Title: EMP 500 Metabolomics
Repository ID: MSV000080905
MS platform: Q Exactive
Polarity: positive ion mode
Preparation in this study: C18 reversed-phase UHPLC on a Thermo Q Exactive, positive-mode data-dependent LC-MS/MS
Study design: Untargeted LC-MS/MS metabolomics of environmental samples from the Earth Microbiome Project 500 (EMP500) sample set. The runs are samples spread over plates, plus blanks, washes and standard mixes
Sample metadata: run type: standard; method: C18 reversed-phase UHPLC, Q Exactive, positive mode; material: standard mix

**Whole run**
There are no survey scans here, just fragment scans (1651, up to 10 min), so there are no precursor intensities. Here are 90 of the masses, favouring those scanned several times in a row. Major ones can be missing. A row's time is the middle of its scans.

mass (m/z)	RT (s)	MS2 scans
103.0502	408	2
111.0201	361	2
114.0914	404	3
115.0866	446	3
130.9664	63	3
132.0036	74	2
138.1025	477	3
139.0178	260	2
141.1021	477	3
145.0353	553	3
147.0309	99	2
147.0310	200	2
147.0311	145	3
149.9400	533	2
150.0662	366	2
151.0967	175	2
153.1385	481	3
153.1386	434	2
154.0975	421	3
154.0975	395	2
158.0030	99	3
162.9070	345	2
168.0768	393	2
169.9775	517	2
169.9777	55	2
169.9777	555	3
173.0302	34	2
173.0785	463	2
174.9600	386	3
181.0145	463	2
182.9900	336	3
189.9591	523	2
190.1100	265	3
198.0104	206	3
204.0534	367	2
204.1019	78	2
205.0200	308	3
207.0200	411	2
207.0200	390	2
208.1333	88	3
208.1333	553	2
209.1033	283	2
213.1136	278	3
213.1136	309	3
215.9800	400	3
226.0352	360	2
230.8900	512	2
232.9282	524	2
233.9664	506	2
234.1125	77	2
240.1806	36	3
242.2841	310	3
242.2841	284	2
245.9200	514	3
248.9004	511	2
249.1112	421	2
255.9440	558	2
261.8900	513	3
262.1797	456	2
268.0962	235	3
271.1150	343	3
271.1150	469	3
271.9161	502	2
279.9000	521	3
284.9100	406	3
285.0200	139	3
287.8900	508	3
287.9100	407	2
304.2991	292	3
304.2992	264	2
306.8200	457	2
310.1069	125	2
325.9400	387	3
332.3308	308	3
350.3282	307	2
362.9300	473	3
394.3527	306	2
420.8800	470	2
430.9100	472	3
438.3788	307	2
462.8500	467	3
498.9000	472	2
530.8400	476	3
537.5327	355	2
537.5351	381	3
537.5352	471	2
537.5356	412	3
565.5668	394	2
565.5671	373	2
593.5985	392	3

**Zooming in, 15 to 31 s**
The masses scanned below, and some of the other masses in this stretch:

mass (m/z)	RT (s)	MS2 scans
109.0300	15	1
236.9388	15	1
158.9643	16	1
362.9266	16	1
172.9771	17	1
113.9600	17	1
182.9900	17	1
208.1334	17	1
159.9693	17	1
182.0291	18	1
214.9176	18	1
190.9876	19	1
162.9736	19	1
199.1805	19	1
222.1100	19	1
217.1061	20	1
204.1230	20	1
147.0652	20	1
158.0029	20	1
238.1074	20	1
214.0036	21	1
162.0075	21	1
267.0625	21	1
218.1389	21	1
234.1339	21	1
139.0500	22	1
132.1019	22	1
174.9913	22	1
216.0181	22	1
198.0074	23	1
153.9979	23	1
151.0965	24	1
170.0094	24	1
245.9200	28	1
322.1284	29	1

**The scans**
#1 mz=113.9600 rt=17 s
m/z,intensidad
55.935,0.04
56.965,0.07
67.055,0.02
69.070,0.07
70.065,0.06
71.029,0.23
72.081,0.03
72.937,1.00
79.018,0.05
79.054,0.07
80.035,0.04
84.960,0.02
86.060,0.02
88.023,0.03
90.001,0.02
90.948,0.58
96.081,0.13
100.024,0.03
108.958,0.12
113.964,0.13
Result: Likely inorganic or metal-containing ion. A better scan would help confirm this. Estimated probability 0.78.

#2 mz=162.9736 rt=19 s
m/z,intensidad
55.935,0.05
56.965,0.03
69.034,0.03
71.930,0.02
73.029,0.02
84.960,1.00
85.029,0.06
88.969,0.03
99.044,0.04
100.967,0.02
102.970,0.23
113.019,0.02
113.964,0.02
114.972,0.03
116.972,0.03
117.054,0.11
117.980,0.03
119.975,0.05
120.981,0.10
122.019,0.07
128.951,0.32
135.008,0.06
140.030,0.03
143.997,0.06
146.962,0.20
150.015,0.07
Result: Likely inorganic or metal-containing ion. A better scan would help confirm this. Estimated probability 0.78.

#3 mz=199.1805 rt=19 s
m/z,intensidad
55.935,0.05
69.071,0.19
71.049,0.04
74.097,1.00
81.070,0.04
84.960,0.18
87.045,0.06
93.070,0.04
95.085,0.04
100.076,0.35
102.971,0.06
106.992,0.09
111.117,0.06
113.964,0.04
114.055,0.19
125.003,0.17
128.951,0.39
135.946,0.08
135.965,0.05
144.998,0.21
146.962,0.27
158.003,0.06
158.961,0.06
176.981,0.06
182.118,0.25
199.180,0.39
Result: Ion formula C11H23N2O+; adduct and structure open. A better scan would help confirm this.

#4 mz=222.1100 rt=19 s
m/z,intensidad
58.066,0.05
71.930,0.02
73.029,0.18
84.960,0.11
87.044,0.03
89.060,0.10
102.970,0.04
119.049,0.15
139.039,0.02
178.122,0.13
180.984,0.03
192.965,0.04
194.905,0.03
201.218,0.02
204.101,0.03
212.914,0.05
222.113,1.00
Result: Likely formula C12H15NO3 ([M+H]+, ion C12H16NO3+). Estimated probability 0.81.
Peak formulas, by exact mass:
222.113 precursor
178.122 C11H16NO+ (loss of CO2)
139.039 C7H7O3+ (loss of C5H9N)
119.049 C8H7O+
87.044 C4H7O2+
73.029 C3H5O2+
58.066 C3H8N+

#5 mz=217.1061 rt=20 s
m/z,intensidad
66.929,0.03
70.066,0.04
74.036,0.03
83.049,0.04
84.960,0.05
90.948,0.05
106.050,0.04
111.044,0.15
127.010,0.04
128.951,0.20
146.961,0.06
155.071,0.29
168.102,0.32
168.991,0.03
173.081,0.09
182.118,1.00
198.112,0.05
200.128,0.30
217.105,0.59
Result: Tentative composition C9H14N4NaO+. A better scan would help confirm this.

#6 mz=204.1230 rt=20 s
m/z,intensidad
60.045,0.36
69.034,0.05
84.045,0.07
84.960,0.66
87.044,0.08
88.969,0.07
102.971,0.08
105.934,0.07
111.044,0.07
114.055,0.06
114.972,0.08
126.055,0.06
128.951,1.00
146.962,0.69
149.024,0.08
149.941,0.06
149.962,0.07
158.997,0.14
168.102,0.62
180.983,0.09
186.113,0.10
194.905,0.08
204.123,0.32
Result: Tentative composition C9H18NO4+. Much of the strong signal is not assigned to this ion.

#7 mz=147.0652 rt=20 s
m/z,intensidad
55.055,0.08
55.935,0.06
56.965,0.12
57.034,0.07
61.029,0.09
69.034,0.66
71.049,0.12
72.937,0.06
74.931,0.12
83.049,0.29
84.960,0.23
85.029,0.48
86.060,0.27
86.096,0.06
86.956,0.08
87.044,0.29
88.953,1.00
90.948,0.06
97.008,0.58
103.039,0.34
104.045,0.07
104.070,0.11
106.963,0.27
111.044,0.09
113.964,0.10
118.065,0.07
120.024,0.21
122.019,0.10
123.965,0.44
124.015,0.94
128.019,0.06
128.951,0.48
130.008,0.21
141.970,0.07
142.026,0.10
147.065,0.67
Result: Ion formula C6H11O4+; adduct and structure open. Much of the strong signal is not assigned to this ion.

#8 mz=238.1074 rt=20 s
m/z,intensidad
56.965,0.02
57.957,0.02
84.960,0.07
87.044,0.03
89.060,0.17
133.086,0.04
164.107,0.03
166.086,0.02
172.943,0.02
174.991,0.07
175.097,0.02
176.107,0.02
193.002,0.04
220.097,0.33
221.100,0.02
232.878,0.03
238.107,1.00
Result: Likely formula C12H15NO4 ([M+H]+, ion C12H16NO4+). Estimated probability 0.74.
Peak formulas, by exact mass:
238.107 precursor
220.097 C12H14NO3+ (loss of H2O)
176.107 C11H14NO+ (loss of CH2O3)
166.086 C9H12NO2+ (loss of C3H4O2)
164.107 C10H14NO+ (loss of C2H2O3)
133.086 C6H13O3+
89.060 C4H9O2+
87.044 C4H7O2+

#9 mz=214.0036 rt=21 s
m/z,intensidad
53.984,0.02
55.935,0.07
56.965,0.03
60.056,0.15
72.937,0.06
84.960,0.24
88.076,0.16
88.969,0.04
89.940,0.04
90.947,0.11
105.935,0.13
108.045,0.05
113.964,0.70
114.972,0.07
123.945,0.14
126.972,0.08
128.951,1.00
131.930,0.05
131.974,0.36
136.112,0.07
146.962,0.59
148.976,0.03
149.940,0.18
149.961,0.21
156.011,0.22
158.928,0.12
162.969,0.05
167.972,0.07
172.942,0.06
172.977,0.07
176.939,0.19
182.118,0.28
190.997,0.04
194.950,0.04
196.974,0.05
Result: Likely inorganic or metal-containing ion. Estimated probability 0.80.

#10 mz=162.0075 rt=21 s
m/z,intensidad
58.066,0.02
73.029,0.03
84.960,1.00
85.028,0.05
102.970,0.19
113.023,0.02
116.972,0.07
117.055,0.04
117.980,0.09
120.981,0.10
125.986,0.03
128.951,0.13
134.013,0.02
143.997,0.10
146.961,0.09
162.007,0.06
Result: Likely inorganic or metal-containing ion. Estimated probability 0.80.

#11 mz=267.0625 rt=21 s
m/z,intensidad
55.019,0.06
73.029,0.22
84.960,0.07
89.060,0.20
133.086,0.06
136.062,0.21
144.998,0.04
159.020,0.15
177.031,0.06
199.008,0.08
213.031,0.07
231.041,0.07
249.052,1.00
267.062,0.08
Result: Likely formula C9H15O7P ([M+H]+, ion C9H16O7P+). A better scan would help confirm this. Estimated probability 0.81.
Peak formulas, by exact mass:
267.062 precursor
249.052 C9H14O6P+ (loss of H2O)
231.041 C9H12O5P+ (loss of 2 H2O)
213.031 C9H10O4P+ (loss of 3 H2O)
177.031 C6H10O4P+ (loss of C3H6O3)
159.020 C6H8O3P+
133.086 C6H13O3+
89.060 C4H9O2+
73.029 C3H5O2+
55.019 C3H3O+
Structure candidates for C9H15O7P [M+H]+, most likely first:
3-[bis(2-carboxyethyl)phosphoryl]propanoic acid, O=C(O)CCP(=O)(CCC(=O)O)CCC(=O)O 0.44
none of these 0.56

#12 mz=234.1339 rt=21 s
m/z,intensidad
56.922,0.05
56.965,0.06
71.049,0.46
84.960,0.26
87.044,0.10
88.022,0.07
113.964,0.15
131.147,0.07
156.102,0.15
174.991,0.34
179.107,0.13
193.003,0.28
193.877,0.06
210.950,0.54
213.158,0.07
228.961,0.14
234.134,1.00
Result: Ion formula C10H20NO5+; adduct and structure open. A better scan would help confirm this.

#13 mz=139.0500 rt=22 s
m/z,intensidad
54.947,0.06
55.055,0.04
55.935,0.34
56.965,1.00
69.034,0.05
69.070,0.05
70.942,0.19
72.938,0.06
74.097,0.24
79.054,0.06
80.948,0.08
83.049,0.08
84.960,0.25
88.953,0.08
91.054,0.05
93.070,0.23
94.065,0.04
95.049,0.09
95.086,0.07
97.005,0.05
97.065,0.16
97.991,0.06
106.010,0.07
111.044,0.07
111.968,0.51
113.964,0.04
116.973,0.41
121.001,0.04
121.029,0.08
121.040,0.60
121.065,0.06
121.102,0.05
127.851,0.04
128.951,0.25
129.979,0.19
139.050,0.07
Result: Ion formula C6H7N2O2+; adduct and structure open. A better scan would help confirm this. Much of the strong signal is not assigned to this ion.

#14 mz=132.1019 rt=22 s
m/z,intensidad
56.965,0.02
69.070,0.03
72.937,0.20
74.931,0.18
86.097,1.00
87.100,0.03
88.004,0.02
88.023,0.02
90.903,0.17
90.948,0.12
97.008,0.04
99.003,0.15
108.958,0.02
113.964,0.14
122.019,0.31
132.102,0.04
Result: Likely formula C6H13NO2 ([M+H]+, ion C6H14NO2+). Much of the strong signal is not assigned to this ion.

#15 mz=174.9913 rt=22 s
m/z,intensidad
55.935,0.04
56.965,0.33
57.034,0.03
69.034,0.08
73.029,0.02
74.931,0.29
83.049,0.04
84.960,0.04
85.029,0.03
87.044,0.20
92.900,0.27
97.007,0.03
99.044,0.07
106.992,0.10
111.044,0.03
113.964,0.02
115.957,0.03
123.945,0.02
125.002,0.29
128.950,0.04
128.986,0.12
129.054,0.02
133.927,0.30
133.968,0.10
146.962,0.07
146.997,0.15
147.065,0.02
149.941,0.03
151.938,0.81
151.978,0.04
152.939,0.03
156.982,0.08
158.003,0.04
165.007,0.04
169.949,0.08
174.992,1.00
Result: Likely inorganic or metal-containing ion. Estimated probability 0.80.

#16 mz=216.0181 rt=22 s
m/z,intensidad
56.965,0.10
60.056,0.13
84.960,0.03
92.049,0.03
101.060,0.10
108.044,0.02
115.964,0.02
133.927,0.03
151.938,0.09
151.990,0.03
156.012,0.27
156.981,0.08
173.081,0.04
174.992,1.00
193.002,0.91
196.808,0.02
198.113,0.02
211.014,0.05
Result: Likely metal adduct ion. Estimated probability 0.53.

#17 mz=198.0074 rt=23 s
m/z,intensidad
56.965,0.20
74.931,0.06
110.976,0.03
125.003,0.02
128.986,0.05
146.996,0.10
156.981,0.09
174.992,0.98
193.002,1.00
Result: Reads as calcium adduct ion (CaC6H8NO4+). Estimated probability 0.94.

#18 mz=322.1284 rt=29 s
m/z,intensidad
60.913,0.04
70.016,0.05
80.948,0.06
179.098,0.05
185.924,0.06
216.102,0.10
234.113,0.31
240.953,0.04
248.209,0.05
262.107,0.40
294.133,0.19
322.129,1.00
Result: Likely formula C16H19NO6 ([M+H]+, ion C16H20NO6+). Estimated probability 0.77.
Peak formulas, by exact mass:
322.129 precursor
294.133 C15H20NO5+ (loss of CO)
262.107 C14H16NO4+ (loss of C2H4O2)
234.113 C13H16NO3+ (loss of C3H4O3)
216.102 C13H14NO2+
Structure candidates for C16H19NO6 [M+H]+, most likely first:
COC(=O)CN1C(=O)C(C(C)C)Oc2c(OC)cc(C=O)cc21 0.06
COC(=O)C(C)N1C(=O)C(C)(C)Oc2c(OC)cc(C=O)cc21 0.04
none of these 0.90

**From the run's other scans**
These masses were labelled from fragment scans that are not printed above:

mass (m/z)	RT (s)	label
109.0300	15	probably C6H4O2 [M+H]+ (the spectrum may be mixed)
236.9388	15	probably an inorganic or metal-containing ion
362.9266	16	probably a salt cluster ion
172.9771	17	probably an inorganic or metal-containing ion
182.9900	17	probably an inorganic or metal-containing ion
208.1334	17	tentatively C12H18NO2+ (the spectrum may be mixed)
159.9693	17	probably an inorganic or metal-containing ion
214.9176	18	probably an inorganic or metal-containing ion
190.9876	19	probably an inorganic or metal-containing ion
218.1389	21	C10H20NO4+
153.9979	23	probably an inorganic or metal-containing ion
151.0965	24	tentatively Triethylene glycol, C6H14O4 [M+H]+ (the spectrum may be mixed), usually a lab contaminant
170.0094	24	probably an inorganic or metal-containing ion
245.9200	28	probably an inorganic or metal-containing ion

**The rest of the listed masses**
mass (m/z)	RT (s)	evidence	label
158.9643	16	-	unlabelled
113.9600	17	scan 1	probably an inorganic or metal-containing ion
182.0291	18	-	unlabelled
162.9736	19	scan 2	probably an inorganic or metal-containing ion
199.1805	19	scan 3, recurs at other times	probably C11H23N2O+ (perhaps background, or a peak's tail)
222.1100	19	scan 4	probably C12H15NO3 [M+H]+
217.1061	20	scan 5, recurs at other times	tentatively C9H14N4NaO+ (perhaps background, or a peak's tail)
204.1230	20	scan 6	tentatively C9H18NO4+ (the spectrum may be mixed)
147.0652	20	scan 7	probably C6H11O4+ (the spectrum may be mixed)
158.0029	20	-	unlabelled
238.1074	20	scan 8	probably C12H15NO4 [M+H]+
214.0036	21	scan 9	probably an inorganic or metal-containing ion
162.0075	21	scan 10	probably an inorganic or metal-containing ion
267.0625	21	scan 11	probably C9H15O7P [M+H]+
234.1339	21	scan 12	probably C10H20NO5+
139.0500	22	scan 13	probably C6H7N2O2+ (the spectrum may be mixed)
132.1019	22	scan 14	probably C6H13NO2 [M+H]+ (the spectrum may be mixed)
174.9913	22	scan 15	probably an inorganic or metal-containing ion
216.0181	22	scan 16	probably a metal adduct ion
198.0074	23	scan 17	probably a calcium adduct ion
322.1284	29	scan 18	probably C16H19NO6 [M+H]+